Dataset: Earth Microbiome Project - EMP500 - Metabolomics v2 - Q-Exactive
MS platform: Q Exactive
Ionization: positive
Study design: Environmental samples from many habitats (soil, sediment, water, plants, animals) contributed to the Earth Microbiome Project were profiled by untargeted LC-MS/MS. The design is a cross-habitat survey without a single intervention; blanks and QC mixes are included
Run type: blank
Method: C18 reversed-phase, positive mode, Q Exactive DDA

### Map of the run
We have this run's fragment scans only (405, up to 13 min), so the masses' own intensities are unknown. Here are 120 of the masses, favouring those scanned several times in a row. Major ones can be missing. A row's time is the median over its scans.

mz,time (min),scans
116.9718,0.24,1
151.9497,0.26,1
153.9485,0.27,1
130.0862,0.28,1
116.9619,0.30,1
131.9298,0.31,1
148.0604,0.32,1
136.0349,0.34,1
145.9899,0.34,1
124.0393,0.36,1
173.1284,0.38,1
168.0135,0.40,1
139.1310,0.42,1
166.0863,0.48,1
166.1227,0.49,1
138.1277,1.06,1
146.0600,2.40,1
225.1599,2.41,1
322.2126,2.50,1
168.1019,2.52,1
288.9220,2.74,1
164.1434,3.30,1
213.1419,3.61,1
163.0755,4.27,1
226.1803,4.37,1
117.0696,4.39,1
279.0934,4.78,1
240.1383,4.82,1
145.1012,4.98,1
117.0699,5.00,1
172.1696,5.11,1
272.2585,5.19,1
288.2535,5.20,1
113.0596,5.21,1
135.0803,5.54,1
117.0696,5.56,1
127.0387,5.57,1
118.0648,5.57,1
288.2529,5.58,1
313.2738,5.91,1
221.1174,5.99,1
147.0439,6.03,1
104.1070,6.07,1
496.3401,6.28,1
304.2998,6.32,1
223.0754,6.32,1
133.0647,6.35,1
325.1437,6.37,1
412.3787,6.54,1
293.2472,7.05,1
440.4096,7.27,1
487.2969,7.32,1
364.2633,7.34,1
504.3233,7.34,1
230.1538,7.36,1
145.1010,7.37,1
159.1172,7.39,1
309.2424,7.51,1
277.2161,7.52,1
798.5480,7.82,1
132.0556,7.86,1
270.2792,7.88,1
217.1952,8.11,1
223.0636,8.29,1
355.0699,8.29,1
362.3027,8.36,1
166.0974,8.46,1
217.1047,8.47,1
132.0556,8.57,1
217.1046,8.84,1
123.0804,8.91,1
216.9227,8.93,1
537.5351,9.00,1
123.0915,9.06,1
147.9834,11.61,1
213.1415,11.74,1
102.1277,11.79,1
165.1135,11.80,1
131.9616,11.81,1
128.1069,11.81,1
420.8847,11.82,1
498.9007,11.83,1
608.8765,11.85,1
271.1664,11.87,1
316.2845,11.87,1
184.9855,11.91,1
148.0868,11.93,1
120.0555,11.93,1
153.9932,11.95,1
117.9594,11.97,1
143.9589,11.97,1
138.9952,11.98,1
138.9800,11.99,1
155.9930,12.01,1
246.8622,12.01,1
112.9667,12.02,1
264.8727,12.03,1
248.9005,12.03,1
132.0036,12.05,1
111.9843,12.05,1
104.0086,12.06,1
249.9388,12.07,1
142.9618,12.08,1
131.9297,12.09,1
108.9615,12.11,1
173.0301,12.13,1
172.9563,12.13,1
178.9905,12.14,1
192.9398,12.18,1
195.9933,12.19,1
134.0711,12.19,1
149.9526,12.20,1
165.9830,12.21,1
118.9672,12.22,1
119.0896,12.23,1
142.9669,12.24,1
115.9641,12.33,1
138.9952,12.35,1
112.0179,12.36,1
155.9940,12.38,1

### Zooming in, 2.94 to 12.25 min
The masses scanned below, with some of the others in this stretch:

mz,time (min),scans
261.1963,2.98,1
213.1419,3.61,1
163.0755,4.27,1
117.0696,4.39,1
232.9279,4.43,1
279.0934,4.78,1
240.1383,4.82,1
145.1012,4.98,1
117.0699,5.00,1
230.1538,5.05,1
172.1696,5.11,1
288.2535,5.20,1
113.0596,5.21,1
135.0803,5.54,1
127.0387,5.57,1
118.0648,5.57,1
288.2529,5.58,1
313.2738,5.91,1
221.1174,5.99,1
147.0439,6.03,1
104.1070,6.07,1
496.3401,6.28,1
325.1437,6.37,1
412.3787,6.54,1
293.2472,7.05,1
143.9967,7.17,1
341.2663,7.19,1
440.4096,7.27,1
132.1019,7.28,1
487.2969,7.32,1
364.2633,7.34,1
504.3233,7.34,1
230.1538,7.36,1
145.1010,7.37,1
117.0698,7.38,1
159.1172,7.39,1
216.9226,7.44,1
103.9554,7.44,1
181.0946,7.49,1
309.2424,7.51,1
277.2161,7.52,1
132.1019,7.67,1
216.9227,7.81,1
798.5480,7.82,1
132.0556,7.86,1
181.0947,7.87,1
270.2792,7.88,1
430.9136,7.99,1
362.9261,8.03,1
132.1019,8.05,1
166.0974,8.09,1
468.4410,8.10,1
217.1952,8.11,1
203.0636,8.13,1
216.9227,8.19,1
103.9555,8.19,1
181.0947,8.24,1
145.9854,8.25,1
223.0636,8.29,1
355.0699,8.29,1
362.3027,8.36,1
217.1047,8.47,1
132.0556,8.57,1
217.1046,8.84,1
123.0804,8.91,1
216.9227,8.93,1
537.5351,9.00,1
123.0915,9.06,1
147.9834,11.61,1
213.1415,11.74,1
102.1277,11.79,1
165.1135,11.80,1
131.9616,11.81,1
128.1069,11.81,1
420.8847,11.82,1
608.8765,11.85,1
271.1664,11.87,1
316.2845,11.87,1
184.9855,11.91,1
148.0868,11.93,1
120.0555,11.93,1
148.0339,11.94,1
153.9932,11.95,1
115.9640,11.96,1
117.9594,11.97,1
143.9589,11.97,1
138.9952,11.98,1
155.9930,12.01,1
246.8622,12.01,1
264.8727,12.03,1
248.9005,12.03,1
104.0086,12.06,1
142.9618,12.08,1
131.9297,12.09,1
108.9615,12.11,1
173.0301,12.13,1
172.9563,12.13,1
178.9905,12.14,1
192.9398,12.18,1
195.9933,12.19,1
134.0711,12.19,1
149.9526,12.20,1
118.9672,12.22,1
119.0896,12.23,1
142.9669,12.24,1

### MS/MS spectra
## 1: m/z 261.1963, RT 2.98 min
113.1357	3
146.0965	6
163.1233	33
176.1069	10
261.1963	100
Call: C16H25N2O+; most likely C16H24N2O as [M+H]+. No structure assigned. Confidence 0.86.
Ranked candidates for C16H24N2O [M+H]+:
- 1-[(2S)-2-pyridin-3-ylpiperidin-1-yl]hexan-1-one, CCCCCC(=O)N1CCCCC1c1cccnc1: 13%
- not listed: 87%
Peaks:
- m/z 146.0965 C10H12N+
- m/z 163.1233 C10H15N2+ (loss of C6H10O)
- m/z 176.1069 C11H14NO+ (loss of C5H11N)
- m/z 261.1963 C16H25N2O+ (precursor)

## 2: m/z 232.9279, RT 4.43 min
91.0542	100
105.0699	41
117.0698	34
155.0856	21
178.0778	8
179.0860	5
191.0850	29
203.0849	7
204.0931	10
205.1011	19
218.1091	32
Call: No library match. No confident formula.

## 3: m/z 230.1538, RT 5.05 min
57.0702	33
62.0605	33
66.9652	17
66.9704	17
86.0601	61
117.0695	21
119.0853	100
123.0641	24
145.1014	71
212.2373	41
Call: Tentative composition C15H20NO+. Confidence 0.83.
Peaks:
- m/z 57.0702 C4H9+
- m/z 62.0605 C2H8NO+
- m/z 86.0601 C4H8NO+
- m/z 117.0695 C9H9+
- m/z 119.0853 C9H11+
- m/z 145.1014 C11H13+ (loss of C4H7NO)

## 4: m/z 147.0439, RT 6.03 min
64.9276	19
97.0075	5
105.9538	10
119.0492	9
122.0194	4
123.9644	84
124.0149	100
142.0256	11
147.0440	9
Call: The ion is C9H7O2+. A better scan would help confirm this. Much of the strong signal is not assigned to this ion.

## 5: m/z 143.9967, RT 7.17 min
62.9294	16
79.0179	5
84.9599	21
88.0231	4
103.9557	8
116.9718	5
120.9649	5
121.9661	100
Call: Likely inorganic or metal-containing ion. A better scan would help confirm this. Confidence 0.78.

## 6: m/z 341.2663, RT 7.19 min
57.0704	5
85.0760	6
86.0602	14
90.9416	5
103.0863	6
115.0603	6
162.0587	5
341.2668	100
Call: The ion is C18H38NaO4+. Another ion of the same compound would help confirm this.

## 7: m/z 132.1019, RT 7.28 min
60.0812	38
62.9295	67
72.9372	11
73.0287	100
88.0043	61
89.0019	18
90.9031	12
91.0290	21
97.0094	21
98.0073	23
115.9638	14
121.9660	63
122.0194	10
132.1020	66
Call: The ion is C6H14NO2+. Much of the strong signal is not assigned to this ion.

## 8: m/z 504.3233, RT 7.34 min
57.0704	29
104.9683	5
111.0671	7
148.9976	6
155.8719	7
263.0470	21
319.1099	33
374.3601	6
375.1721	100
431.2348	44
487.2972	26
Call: Tentatively CC(C)(C)c1cc2c(c(C(C)(C)C)c1)OP(=O)(O)Oc1c(cc(C(C)(C)C)cc1C(C)(C)C)C2 (C29H43O4P, [M+NH4]+). Confidence 0.61.
Ranked candidates for C29H43O4P [M+NH4]+:
- CC(C)(C)c1cc2c(c(C(C)(C)C)c1)OP(=O)(O)Oc1c(cc(C(C)(C)C)cc1C(C)(C)C)C2: 61%
- not listed: 39%
Peaks:
- m/z 57.0704 C4H9+
- m/z 263.0470 C13H12O4P+
- m/z 319.1099 C17H20O4P+
- m/z 375.1721 C21H28O4P+
- m/z 431.2348 C25H36O4P+ (loss of C4H11N)
- m/z 487.2972 C29H44O4P+ (loss of NH3)

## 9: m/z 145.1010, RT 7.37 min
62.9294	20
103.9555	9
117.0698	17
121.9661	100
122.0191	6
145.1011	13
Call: The ion is C11H13+. A better scan would help confirm this. Much of the strong signal is not assigned to this ion.

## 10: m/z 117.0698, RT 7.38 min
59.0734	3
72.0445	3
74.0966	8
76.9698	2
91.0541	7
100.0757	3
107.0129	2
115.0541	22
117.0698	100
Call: The ion is C9H9+.

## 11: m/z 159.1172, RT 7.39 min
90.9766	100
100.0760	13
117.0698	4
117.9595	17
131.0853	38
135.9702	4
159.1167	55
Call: The ion is C12H15+. A better scan would help confirm this. Much of the strong signal is not assigned to this ion.

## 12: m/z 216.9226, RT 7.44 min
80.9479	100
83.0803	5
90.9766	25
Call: Reads as salt cluster ion (C2H2O4ClNa4+). A better scan would help confirm this. Confidence 0.95.

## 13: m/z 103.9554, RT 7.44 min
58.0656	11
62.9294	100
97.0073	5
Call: Likely inorganic or metal-containing ion. A better scan would help confirm this. Confidence 0.78.

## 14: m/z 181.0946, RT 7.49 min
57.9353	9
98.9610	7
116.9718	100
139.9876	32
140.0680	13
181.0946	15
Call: Tentative composition C7H14N2NaO2+. Much of the strong signal is not assigned to this ion.

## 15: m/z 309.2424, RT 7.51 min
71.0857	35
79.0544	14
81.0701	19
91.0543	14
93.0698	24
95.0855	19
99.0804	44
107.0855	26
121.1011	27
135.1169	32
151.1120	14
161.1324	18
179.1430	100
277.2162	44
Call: A weak lead: FA 18:3;O methyl ester, C19H32O3, [M+H]+. Confidence 0.64.
Peaks:
- m/z 71.0857 C5H11+
- m/z 79.0544 C6H7+
- m/z 81.0701 C6H9+
- m/z 91.0543 C7H7+
- m/z 93.0698 C7H9+
- m/z 95.0855 C7H11+
- m/z 99.0804 C6H11O+
- m/z 107.0855 C8H11+
- m/z 121.1011 C9H13+
- m/z 135.1169 C10H15+
- m/z 151.1120 C10H15O+
- m/z 161.1324 C12H17+
- m/z 179.1430 C12H19O+
- m/z 277.2162 C18H29O2+ (loss of CH4O)

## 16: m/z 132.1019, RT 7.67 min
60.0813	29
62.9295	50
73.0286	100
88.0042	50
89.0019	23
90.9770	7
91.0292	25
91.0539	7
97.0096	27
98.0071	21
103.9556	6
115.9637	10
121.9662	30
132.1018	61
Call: C6H14NO2+; most likely C6H14NO2 as [M]+. No structure assigned. Much of the strong signal is not assigned to this ion.

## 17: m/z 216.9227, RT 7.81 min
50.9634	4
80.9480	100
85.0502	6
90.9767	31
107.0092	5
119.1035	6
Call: Likely inorganic or metal-containing ion. Confidence 0.65.

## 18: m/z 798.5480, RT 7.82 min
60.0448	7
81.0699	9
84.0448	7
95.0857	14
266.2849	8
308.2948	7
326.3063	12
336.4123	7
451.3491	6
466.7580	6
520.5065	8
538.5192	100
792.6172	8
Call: Likely the lipid PI-Cer 34:0;O3 (C40H80NO12P, [M+H]+). Confidence 0.72.
Peaks:
- m/z 60.0448 C2H6NO+
- m/z 81.0699 C6H9+
- m/z 84.0448 C4H6NO+
- m/z 95.0857 C7H11+
- m/z 266.2849 C18H36N+
- m/z 308.2948 C20H38NO+
- m/z 326.3063 C20H40NO2+
- m/z 520.5065 C34H66NO2+
- m/z 538.5192 C34H68NO3+

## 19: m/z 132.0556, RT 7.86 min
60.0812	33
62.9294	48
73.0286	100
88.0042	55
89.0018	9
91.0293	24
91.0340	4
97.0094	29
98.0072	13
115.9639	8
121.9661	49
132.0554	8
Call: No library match. No confident formula. By mass alone: 91.0293 C5H3N2+.

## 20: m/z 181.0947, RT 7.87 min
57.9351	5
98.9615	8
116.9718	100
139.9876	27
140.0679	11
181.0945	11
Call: Tentative composition C7H14N2NaO2+. Much of the strong signal is not assigned to this ion.

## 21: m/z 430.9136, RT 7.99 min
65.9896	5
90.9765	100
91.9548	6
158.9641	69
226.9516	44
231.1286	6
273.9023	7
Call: Likely salt cluster ion. Confidence 0.84.

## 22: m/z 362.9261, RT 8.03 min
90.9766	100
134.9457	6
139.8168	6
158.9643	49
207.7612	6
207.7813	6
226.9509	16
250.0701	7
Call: Likely salt cluster ion. Confidence 0.94.

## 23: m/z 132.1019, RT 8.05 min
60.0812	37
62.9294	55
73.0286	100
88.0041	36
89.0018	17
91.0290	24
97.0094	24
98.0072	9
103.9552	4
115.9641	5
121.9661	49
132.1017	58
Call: C6H14NO2+; most likely C6H14NO2 as [M]+. No structure assigned. Much of the strong signal is not assigned to this ion.

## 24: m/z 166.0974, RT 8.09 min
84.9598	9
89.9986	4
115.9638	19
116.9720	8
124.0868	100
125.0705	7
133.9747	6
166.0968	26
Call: C8H12N3O+; most likely C8H11N3O as [M+H]+. No structure assigned. A better scan would help confirm this. Confidence 0.88.
Peaks:
- m/z 124.0868 C6H10N3+ (loss of C2H2O)
- m/z 125.0705 C6H9N2O+ (loss of C2H3N)
- m/z 166.0968 C8H12N3O+ (precursor)

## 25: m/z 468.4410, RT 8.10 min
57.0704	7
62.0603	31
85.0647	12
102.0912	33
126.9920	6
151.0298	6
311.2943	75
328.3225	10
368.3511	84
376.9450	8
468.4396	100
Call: [M+H]+ of C29H57NO3; probably CCCCCCCCCCCCCCCCCC(=O)OCCN1C(C)(C)CC(O)CC1(C)C or a near isomer. Confidence 0.71.
Peaks:
- m/z 57.0704 C4H9+
- m/z 62.0603 C2H8NO+
- m/z 85.0647 C5H9O+
- m/z 102.0912 C5H12NO+
- m/z 311.2943 C20H39O2+
- m/z 368.3511 C23H46NO2+
- m/z 468.4396 C29H58NO3+ (precursor)

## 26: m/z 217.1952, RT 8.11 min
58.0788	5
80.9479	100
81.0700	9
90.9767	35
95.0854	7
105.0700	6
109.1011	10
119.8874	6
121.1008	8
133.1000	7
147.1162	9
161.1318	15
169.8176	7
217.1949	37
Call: The ion is C16H25+. A better scan would help confirm this. Much of the strong signal is not assigned to this ion.

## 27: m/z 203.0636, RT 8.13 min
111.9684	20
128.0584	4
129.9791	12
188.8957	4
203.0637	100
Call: Tentative composition C11H11N2S+.

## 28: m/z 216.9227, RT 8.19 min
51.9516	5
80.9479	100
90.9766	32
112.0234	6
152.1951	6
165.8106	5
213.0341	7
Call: Likely inorganic or metal-containing ion. Confidence 0.65.

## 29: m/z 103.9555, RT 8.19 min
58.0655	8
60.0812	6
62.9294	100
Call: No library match. No confident formula.

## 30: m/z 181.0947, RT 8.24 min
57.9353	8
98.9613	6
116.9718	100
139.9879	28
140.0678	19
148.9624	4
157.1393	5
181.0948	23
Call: Tentative composition C7H14N2NaO2+. Much of the strong signal is not assigned to this ion.

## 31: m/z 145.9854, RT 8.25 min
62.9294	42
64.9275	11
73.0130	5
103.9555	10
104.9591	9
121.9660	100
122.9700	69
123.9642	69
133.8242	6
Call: Likely inorganic or metal-containing ion. Confidence 0.80.

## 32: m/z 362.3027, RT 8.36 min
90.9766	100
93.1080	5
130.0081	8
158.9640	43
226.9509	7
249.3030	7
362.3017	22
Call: The ion is C21H41NNaO2+. Another ion of the same compound would help confirm this. Much of the strong signal is not assigned to this ion.

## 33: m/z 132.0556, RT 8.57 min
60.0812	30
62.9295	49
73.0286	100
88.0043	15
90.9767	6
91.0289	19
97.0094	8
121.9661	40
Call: Tentative composition C7H6N3+. Another ion of the same compound would help confirm this. Much of the strong signal is not assigned to this ion.

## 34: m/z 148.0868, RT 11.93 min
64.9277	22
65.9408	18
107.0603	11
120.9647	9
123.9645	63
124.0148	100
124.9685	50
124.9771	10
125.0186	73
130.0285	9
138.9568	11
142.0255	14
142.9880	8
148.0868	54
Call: Tentative composition C8H10N3+. This spectrum alone may not be enough to confirm it. Much of the strong signal is not assigned to this ion.

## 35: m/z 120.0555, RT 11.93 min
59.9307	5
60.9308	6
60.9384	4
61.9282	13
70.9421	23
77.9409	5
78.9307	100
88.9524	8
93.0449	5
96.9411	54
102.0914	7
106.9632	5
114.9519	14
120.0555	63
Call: Tentative composition C6H6N3+. This spectrum alone may not be enough to confirm it. Much of the strong signal is not assigned to this ion.

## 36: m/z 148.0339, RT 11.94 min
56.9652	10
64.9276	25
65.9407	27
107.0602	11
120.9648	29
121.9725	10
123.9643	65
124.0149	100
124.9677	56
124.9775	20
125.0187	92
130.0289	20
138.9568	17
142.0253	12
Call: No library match. No confident formula.

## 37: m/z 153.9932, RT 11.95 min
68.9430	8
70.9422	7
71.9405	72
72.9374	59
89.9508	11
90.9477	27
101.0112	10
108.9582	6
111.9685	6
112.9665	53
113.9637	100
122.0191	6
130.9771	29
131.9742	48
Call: Likely inorganic or metal-containing ion. Confidence 0.80.

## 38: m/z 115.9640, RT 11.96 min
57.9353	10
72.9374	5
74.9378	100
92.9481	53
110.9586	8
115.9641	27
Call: Likely inorganic or metal-containing ion. Confidence 0.80.

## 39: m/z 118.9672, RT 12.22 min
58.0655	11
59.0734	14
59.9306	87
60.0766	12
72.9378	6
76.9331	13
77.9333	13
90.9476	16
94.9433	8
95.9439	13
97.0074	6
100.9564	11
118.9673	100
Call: Likely inorganic or metal-containing ion. Confidence 0.80.

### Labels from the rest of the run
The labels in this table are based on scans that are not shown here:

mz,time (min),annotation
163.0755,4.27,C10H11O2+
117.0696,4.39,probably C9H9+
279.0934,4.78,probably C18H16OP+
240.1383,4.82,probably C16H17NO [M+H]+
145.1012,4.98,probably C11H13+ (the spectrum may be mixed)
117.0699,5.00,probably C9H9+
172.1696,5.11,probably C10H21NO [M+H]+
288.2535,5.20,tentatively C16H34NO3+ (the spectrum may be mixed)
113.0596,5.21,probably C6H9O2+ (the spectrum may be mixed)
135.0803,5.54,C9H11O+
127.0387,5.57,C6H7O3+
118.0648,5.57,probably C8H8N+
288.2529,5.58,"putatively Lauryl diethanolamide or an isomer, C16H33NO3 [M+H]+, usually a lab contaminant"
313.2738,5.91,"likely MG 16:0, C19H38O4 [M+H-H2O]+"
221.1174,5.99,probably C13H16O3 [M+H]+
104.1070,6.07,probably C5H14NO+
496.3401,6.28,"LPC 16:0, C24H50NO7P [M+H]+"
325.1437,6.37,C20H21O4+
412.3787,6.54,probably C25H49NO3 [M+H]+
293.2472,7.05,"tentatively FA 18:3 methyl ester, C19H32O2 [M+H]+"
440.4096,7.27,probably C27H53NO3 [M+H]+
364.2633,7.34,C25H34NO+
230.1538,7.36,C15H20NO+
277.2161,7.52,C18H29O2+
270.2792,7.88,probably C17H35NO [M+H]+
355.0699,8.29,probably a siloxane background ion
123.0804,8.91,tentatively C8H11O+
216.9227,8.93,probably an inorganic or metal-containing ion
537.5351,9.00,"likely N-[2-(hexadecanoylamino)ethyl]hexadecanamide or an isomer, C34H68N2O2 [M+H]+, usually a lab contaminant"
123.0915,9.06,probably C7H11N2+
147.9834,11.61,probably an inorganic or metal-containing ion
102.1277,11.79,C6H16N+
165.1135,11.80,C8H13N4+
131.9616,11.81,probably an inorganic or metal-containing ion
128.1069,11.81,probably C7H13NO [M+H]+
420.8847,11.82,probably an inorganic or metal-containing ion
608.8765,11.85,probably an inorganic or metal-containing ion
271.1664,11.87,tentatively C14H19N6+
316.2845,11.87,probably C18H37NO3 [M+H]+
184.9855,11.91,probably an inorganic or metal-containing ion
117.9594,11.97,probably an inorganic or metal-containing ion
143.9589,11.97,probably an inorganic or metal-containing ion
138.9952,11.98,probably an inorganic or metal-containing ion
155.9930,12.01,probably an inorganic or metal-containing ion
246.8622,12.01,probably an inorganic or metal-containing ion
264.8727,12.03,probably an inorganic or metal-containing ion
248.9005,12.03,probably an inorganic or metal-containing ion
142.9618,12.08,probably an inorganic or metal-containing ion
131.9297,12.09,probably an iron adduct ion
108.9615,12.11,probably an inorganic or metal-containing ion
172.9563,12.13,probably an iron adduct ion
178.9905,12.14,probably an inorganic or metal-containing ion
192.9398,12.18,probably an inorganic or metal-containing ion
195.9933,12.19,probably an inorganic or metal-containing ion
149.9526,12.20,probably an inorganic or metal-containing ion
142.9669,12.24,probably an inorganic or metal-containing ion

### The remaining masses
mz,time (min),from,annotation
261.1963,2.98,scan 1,probably C16H24N2O [M+H]+
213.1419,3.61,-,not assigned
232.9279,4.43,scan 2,not assigned
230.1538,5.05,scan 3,tentatively C15H20NO+
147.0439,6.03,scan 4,probably C9H7O2+ (the spectrum may be mixed)
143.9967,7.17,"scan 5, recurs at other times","probably an inorganic or metal-containing ion (perhaps background, or a peak's tail)"
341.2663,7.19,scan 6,probably C18H38NaO4+
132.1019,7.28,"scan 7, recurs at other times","probably C6H14NO2+ (the spectrum may be mixed) (perhaps background, or a peak's tail)"
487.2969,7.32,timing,"probably [M+H]+ of the molecule that gives 504.3233 (C29H43O4P), usually a lab contaminant"
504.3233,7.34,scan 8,"tentatively CC(C)(C)c1cc2c(c(C(C)(C)C)c1)OP(=O)(O)Oc1c(cc(C(C)(C)C)cc1C(C)(C)C)C2, C29H43O4P [M+NH4]+, usually a lab contaminant"
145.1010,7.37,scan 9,probably C11H13+ (the spectrum may be mixed)
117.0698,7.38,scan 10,probably C9H9+
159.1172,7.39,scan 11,probably C12H15+ (the spectrum may be mixed)
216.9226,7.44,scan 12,probably a salt cluster ion
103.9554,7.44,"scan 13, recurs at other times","probably an inorganic or metal-containing ion (perhaps background, or a peak's tail)"
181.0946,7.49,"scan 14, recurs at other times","tentatively C7H14N2NaO2+ (the spectrum may be mixed) (perhaps background, or a peak's tail)"
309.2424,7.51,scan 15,"tentatively FA 18:3;O methyl ester, C19H32O3 [M+H]+"
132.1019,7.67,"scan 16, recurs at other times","probably C6H14NO2 [M]+ (the spectrum may be mixed) (perhaps background, or a peak's tail)"
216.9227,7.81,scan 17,probably an inorganic or metal-containing ion
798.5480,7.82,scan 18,"likely PI-Cer 34:0;O3, C40H80NO12P [M+H]+"
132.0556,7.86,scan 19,not assigned
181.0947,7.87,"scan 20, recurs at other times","tentatively C7H14N2NaO2+ (the spectrum may be mixed) (perhaps background, or a peak's tail)"
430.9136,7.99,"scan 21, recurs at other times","probably a salt cluster ion (perhaps background, or a peak's tail)"
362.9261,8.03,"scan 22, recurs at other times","probably a salt cluster ion (perhaps background, or a peak's tail)"
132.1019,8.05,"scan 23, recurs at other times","probably C6H14NO2 [M]+ (the spectrum may be mixed) (perhaps background, or a peak's tail)"
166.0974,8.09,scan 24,probably C8H11N3O [M+H]+
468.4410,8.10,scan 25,"likely CCCCCCCCCCCCCCCCCC(=O)OCCN1C(C)(C)CC(O)CC1(C)C or an isomer, C29H57NO3 [M+H]+, usually a lab contaminant"
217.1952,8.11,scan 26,probably C16H25+ (the spectrum may be mixed)
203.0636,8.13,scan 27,tentatively C11H11N2S+
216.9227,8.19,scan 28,probably an inorganic or metal-containing ion
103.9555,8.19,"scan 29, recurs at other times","not assigned (perhaps background, or a peak's tail)"
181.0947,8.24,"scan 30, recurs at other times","tentatively C7H14N2NaO2+ (the spectrum may be mixed) (perhaps background, or a peak's tail)"
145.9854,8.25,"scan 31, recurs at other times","probably an inorganic or metal-containing ion (perhaps background, or a peak's tail)"
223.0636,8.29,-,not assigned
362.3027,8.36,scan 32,probably C21H41NNaO2+ (the spectrum may be mixed)
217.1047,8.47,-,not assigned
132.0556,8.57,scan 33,tentatively C7H6N3+ (the spectrum may be mixed)
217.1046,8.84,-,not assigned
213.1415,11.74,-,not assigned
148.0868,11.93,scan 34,tentatively C8H10N3+ (the spectrum may be mixed)
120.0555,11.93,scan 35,tentatively C6H6N3+ (the spectrum may be mixed)
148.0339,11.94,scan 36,not assigned
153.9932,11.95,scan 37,probably an inorganic or metal-containing ion
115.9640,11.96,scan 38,probably an inorganic or metal-containing ion
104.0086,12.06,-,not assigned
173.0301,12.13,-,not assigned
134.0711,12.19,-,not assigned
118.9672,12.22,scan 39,probably an inorganic or metal-containing ion
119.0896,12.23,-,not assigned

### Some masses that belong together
- At 7.34 min, 2 masses probably come from one molecule, tentatively CC(C)(C)c1cc2c(c(C(C)(C)C)c1)OP(=O)(O)Oc1c(cc(C(C)(C)C)cc1C(C)(C)C)C2 (C29H43O4P), usually a lab contaminant: 504.3233 [M+NH4]+ and 487.2969 [M+H]+.